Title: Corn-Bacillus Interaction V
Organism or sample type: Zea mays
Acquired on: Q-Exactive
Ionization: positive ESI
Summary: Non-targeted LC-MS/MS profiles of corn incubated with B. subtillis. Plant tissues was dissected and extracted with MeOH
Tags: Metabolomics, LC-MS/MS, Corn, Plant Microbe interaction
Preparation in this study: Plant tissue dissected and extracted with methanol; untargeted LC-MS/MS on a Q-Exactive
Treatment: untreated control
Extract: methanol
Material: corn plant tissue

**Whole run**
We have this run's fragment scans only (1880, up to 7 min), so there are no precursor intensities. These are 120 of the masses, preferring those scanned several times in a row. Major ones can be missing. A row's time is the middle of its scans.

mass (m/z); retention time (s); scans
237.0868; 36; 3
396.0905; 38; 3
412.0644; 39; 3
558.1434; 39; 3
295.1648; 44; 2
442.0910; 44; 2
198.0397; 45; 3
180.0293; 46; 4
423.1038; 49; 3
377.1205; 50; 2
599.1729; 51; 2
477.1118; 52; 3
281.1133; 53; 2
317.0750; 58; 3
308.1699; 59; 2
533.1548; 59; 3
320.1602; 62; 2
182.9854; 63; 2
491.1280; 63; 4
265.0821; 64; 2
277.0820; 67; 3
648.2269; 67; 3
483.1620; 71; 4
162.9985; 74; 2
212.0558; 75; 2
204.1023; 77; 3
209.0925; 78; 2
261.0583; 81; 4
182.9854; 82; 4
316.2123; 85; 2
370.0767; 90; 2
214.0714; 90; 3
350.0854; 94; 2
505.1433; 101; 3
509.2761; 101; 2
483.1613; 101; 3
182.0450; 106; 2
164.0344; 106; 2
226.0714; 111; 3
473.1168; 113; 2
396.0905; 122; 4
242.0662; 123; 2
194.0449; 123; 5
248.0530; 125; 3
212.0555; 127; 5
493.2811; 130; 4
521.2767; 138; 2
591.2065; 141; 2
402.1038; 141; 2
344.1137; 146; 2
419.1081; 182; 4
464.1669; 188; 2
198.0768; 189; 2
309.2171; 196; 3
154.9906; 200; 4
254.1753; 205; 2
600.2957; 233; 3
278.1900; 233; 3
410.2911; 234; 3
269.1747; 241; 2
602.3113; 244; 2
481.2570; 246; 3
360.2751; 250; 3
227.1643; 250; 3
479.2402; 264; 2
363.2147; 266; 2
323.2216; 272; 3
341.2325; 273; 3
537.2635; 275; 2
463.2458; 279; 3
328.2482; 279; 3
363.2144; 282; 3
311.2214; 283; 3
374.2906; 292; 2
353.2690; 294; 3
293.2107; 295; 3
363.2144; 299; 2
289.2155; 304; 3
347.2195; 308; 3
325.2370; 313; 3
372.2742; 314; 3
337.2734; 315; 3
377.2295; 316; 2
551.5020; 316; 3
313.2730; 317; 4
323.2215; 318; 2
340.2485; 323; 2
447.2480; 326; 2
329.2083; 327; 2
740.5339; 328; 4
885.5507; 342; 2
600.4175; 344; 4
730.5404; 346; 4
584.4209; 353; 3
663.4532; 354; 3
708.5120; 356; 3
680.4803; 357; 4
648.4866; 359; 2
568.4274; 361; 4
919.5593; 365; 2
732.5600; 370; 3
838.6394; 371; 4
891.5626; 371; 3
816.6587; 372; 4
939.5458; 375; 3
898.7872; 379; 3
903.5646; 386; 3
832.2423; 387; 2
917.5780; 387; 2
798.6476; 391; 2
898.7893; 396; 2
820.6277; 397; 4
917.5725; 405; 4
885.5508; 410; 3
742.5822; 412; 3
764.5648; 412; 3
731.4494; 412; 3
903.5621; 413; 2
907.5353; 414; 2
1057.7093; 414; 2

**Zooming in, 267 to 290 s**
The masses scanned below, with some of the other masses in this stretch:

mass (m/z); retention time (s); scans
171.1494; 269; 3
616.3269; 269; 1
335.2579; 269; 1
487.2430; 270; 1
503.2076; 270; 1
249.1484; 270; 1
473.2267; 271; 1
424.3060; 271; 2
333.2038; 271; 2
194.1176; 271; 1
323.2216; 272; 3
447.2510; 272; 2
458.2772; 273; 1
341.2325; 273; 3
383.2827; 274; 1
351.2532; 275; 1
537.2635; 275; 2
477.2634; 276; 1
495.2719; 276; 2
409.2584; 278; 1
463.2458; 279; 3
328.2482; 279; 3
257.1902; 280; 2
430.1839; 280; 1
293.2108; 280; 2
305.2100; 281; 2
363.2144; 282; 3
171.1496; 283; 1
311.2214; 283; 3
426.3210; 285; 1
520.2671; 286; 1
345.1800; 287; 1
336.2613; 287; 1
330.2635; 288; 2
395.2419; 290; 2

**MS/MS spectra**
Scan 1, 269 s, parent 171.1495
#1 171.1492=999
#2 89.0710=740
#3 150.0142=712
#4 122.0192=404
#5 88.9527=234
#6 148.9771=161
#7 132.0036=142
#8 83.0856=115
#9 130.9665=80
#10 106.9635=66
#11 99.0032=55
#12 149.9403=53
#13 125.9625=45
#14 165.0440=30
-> Best ion formula, uncertain: C9H19N2O+. This spectrum alone may not be enough to confirm it.

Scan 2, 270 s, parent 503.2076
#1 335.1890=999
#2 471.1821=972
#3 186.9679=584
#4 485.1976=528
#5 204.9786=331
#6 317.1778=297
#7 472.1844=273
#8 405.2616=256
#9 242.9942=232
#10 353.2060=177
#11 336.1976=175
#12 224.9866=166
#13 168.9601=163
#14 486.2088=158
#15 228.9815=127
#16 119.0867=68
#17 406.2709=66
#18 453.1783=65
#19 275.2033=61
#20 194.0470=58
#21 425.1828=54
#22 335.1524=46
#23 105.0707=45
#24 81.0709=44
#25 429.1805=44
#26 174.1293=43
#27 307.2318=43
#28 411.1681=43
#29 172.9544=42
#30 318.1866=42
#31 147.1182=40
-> Neutral losses: H2O to 485.1976, CH4O to 471.1821. No confident formula. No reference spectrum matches.

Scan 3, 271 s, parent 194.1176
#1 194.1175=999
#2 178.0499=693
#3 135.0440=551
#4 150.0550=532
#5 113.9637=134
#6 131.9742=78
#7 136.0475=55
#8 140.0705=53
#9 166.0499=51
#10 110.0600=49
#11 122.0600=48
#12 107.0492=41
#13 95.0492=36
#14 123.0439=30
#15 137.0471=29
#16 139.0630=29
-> Ion C11H16NO2+, likely [M+H]+ of C11H15NO2; structure open. (p = 0.73).
Peak assignments: 95.0492 = C6H7O+; 107.0492 = C7H7O+; 110.0600 = C6H8NO+; 122.0600 = C7H8NO+; 123.0439 = C7H7O2+; 135.0440 = C8H7O2+; 140.0705 = C7H10NO2+; 150.0550 = C8H8NO2+; 194.1175 = precursor

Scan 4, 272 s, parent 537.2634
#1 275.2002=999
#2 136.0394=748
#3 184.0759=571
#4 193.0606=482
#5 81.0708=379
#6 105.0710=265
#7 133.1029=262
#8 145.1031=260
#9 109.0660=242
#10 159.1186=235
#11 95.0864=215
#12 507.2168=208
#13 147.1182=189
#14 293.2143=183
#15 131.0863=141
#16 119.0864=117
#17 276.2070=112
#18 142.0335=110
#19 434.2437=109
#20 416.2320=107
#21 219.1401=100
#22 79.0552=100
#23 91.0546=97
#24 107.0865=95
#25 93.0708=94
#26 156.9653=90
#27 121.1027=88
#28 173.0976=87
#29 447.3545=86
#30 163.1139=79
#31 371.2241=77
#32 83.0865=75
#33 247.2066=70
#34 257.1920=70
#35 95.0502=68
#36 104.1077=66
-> By mass alone: 131.0863 C10H11+, 119.0864 C9H11+, 107.0865 C8H11+, 104.1077 C5H14NO+, 95.0864 C7H11+, 95.0502 C6H7O+, 93.0708 C7H9+, 91.0546 C7H7+, 83.0865 C6H11+, 81.0708 C6H9+, 79.0552 C6H7+. No confident formula. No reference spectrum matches.

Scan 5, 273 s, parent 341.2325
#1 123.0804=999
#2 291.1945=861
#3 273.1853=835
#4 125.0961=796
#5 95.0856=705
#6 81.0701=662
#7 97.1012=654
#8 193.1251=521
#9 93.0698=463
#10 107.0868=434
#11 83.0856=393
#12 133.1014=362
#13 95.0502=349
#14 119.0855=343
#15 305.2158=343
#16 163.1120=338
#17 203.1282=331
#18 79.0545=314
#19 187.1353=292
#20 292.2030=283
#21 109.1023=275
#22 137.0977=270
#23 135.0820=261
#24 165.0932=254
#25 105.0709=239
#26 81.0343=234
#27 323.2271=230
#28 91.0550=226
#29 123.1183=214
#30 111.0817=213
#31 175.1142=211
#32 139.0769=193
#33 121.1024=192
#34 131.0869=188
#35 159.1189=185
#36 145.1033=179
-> A weak lead: FA 18:3;O3 methyl ester, C19H32O5, [M+H]+. (p = 0.55).
Peak assignments: 79.0545 = C6H7+; 81.0343 = C5H5O+; 81.0701 = C6H9+; 83.0856 = C6H11+; 91.0550 = C7H7+; 93.0698 = C7H9+; 95.0502 = C6H7O+; 95.0856 = C7H11+; 97.1012 = C7H13+; 105.0709 = C8H9+; 119.0855 = C9H11+; 123.0804 = C8H11O+; 125.0961 = C8H13O+; 133.1014 = C10H13+; 163.1120 = C11H15O+; 203.1282 = C10H19O4+; 273.1853 = C18H25O2+; 291.1945 = C18H27O3+; 292.2030 = C18H28O3+•

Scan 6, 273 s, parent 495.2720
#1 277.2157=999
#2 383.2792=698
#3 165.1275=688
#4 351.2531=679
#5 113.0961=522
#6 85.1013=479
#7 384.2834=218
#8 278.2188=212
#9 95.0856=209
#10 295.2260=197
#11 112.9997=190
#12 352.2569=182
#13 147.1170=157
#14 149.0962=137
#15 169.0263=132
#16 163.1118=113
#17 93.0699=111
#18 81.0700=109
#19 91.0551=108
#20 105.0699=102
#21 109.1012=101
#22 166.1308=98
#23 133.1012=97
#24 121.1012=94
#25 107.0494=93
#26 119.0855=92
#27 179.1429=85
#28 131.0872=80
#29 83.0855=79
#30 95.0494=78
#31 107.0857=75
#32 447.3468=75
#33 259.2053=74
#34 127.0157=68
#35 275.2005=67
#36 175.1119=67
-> By mass alone: 147.1170 C11H15+, 133.1012 C10H13+, 121.1012 C9H13+, 119.0855 C9H11+, 109.1012 C8H13+, 107.0857 C8H11+, 105.0699 C8H9+, 95.0856 C7H11+, 95.0494 C6H7O+, 93.0699 C7H9+, 91.0551 C7H7+, 85.1013 C6H13+, 83.0855 C6H11+, 81.0700 C6H9+. No confident formula. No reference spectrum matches.

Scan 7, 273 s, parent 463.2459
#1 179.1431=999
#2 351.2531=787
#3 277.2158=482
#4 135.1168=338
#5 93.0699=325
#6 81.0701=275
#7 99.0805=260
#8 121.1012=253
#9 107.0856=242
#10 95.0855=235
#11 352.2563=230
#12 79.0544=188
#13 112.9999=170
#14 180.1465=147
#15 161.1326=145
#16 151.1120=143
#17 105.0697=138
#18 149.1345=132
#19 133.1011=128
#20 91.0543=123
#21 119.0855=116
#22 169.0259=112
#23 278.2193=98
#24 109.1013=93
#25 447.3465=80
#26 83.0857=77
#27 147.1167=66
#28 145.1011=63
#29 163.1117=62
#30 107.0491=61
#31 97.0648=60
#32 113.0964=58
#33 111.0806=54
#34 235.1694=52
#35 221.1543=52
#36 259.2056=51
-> By mass alone: 161.1326 C12H17+, 147.1167 C11H15+, 145.1011 C11H13+, 135.1168 C10H15+, 133.1011 C10H13+, 121.1012 C9H13+, 119.0855 C9H11+, 113.0964 C7H13O+, 109.1013 C8H13+, 107.0856 C8H11+, 105.0697 C8H9+, 95.0855 C7H11+, 93.0699 C7H9+, 91.0543 C7H7+, 83.0857 C6H11+, 81.0701 C6H9+, 79.0544 C6H7+. No confident formula. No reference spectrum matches.

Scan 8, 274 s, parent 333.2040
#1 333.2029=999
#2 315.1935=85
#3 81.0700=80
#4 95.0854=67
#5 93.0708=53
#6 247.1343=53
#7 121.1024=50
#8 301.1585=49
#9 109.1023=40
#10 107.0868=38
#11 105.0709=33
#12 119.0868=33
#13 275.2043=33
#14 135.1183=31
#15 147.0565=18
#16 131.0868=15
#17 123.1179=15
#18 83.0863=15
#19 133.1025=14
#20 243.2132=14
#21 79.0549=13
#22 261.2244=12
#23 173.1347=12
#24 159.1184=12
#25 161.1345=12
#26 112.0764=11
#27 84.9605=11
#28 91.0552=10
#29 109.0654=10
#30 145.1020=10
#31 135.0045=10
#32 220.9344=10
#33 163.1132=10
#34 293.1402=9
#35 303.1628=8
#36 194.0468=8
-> Ion C18H30NaO4+, likely [M+Na]+ of C18H30O4; structure open.

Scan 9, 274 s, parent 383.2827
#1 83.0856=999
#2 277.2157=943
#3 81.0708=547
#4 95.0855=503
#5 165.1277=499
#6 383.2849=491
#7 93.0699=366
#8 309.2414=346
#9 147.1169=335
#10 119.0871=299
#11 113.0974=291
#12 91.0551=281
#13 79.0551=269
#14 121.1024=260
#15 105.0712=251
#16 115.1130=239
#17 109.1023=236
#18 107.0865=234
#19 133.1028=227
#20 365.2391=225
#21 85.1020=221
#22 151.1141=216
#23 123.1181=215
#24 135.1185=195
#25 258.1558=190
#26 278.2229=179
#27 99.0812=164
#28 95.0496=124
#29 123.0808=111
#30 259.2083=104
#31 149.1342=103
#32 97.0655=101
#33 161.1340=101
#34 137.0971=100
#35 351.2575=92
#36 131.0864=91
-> Ion formula C22H39O5+; adduct and structure open. (p = 0.99).
Peak assignments: 79.0551 = C6H7+; 81.0708 = C6H9+; 83.0856 = C6H11+; 85.1020 = C6H13+; 91.0551 = C7H7+; 93.0699 = C7H9+; 95.0496 = C6H7O+; 95.0855 = C7H11+; 97.0655 = C6H9O+; 99.0812 = C6H11O+; 107.0865 = C8H11+; 123.0808 = C8H11O+; 131.0864 = C10H11+; 137.0971 = C9H13O+; 147.1169 = C11H15+; 165.1277 = C11H17O+; 277.2157 = C18H29O2+; 278.2229 = C18H30O2+•; 309.2414 = C19H33O3+

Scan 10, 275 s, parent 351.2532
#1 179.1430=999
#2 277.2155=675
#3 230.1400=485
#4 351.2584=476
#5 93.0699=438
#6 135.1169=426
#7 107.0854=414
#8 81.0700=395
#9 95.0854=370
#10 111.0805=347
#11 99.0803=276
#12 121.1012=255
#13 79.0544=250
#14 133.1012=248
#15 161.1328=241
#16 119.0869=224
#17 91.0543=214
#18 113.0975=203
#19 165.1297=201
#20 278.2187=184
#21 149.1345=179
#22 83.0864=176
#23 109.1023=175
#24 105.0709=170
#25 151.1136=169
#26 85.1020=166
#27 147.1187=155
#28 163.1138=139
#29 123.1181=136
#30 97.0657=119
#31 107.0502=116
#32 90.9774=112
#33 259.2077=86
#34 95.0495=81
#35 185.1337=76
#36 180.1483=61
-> Ion C21H35O4+, likely [M+H]+ of C21H34O4; structure open. A better scan would help confirm this. (p = 0.71).
Peak assignments: 79.0544 = C6H7+; 81.0700 = C6H9+; 83.0864 = C6H11+; 85.1020 = C6H13+; 91.0543 = C7H7+; 93.0699 = C7H9+; 95.0495 = C6H7O+; 95.0854 = C7H11+; 97.0657 = C6H9O+; 99.0803 = C6H11O+; 105.0709 = C8H9+; 107.0502 = C7H7O+; 107.0854 = C8H11+; 111.0805 = C7H11O+; 121.1012 = C9H13+; 133.1012 = C10H13+; 135.1169 = C10H15+; 161.1328 = C12H17+; 179.1430 = C12H19O+; 185.1337 = C14H17+; 277.2155 = C18H29O2+

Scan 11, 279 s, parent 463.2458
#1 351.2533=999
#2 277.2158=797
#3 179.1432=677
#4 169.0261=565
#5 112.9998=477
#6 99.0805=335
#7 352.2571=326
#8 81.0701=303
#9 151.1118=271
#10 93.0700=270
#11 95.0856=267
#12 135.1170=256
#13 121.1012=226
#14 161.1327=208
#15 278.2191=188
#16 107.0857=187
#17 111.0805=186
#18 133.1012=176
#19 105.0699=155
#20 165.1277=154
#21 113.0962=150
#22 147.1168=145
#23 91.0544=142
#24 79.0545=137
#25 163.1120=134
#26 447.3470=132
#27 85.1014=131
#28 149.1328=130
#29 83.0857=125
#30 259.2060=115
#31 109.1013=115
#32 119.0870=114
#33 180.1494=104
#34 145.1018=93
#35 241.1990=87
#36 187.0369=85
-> Tentative formulas, best first: C22H40O8P+, score 0.51. If right, neutral C22H39O8P, [M+H]+. If C22H40O8P+: assigned product ions: 351.2533 C21H35O4+, 277.2158 C18H29O2+, 259.2060 C18H27O+, 187.0369 C4H12O6P+, 179.1432 C12H19O+, 169.0261 C4H10O5P+, 165.1277 C11H17O+, 163.1120 C11H15O+, 161.1327 C12H17+, 151.1118 C10H15O+, 149.1328 C11H17+, 147.1168 C11H15+, 145.1018 C11H13+, 135.1170 C10H15+, 133.1012 C10H13+, 121.1012 C9H13+, 113.0962 C7H13O+, 112.9998 CH6O4P+, 111.0805 C7H11O+, 109.1013 C8H13+, 107.0857 C8H11+, 105.0699 C8H9+, 99.0805 C6H11O+, 95.0856 C7H11+, 93.0700 C7H9+, 91.0544 C7H7+, 85.1014 C6H13+, 83.0857 C6H11+, 81.0701 C6H9+, 79.0545 C6H7+. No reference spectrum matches.

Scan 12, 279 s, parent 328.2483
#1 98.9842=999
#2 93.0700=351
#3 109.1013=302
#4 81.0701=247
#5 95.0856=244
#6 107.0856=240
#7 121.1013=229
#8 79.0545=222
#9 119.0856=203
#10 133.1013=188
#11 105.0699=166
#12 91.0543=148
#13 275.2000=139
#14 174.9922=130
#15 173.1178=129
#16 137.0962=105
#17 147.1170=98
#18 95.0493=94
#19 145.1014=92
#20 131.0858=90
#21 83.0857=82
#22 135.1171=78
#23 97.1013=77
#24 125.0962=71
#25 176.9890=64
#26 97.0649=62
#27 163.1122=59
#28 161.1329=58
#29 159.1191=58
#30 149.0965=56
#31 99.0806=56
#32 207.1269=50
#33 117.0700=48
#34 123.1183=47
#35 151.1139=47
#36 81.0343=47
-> Ion C18H34NO4+, likely [M+NH4]+ of C18H30O4; structure open. (p = 0.94).
Peak assignments: 79.0545 = C6H7+; 81.0343 = C5H5O+; 81.0701 = C6H9+; 83.0857 = C6H11+; 91.0543 = C7H7+; 93.0700 = C7H9+; 95.0493 = C6H7O+; 95.0856 = C7H11+; 97.0649 = C6H9O+; 97.1013 = C7H13+; 99.0806 = C6H11O+; 105.0699 = C8H9+; 107.0856 = C8H11+; 109.1013 = C8H13+; 117.0700 = C9H9+; 119.0856 = C9H11+; 121.1013 = C9H13+; 125.0962 = C8H13O+; 131.0858 = C10H11+; 133.1013 = C10H13+; 135.1171 = C10H15+; 137.0962 = C9H13O+; 145.1014 = C11H13+; 147.1170 = C11H15+; 149.0965 = C10H13O+; 161.1329 = C12H17+; 163.1122 = C11H15O+; 173.1178 = C9H17O3+; 275.2000 = C18H27O2+

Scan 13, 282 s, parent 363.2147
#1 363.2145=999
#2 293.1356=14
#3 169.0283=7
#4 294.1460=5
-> Ion C19H32NaO5+, likely [M+Na]+ of C19H32O5; structure open. A better scan would help confirm this. (p = 0.71).
Peak assignments: 293.1356 = C14H22NaO5+; 363.2145 = precursor

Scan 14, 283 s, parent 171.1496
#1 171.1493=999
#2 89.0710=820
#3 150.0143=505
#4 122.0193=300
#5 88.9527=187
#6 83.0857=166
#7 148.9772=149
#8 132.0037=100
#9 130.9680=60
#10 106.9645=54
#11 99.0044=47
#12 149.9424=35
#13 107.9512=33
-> Best ion formula, uncertain: C9H19N2O+. A better scan would help confirm this.

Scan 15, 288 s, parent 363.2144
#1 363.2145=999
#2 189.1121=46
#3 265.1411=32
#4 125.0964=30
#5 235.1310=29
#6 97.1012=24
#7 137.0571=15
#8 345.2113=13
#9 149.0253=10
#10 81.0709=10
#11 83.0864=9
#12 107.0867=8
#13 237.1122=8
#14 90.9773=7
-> Best ion formula, uncertain: C19H32NaO5+. (p = 0.74).
Peak assignments: 81.0709 = C6H9+; 83.0864 = C6H11+; 97.1012 = C7H13+; 125.0964 = C8H13O+; 137.0571 = C6H10NaO2+; 189.1121 = C9H17O4+; 235.1310 = C12H20NaO3+; 237.1122 = C13H17O4+; 265.1411 = C13H22NaO4+; 363.2145 = precursor

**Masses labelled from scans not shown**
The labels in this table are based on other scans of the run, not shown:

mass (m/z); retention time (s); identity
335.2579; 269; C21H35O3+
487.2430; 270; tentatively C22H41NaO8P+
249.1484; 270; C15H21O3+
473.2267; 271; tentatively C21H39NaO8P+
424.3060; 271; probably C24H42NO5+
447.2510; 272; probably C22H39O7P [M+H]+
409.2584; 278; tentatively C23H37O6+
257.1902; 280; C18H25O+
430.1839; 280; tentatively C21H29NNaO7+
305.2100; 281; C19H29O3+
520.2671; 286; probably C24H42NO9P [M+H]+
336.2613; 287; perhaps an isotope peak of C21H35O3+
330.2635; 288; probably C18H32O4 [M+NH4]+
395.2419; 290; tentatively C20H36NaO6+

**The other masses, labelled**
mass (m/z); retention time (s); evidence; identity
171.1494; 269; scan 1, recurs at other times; tentatively C9H19N2O+ (perhaps background, or a peak's tail)
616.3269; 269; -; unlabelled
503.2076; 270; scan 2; unlabelled
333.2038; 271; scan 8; probably C18H30O4 [M+Na]+
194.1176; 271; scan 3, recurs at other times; probably C11H15NO2 [M+H]+ (perhaps background, or a peak's tail)
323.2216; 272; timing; probably [M+H-H2O]+ of the molecule that gives 341.2325 (tentatively FA 18:3;O3 methyl ester)
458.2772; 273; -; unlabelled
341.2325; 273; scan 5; tentatively FA 18:3;O3 methyl ester, C19H32O5 [M+H]+
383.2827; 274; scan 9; C22H39O5+
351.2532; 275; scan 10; probably C21H34O4 [M+H]+
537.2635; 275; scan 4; unlabelled
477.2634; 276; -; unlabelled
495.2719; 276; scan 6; unlabelled
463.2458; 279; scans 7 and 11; unlabelled
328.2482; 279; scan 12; probably C18H30O4 [M+NH4]+
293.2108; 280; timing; probably [M+H-H2O]+ of the molecule that gives 328.2482 (C18H30O4)
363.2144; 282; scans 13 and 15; probably C19H32O5 [M+Na]+
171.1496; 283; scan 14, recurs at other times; tentatively C9H19N2O+ (perhaps background, or a peak's tail)
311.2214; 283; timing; probably [M+H]+ of the molecule that gives 328.2482 (C18H30O4)
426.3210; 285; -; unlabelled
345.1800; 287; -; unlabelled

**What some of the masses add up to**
- At 273 s, 2 masses probably come from one molecule, tentatively FA 18:3;O3 methyl ester (C19H32O5): 341.2325 [M+H]+ and 323.2216 [M+H-H2O]+.
- At 279 s, 3 masses probably come from one molecule, C18H30O4: 328.2482 [M+NH4]+, 311.2214 [M+H]+ and 293.2108 [M+H-H2O]+.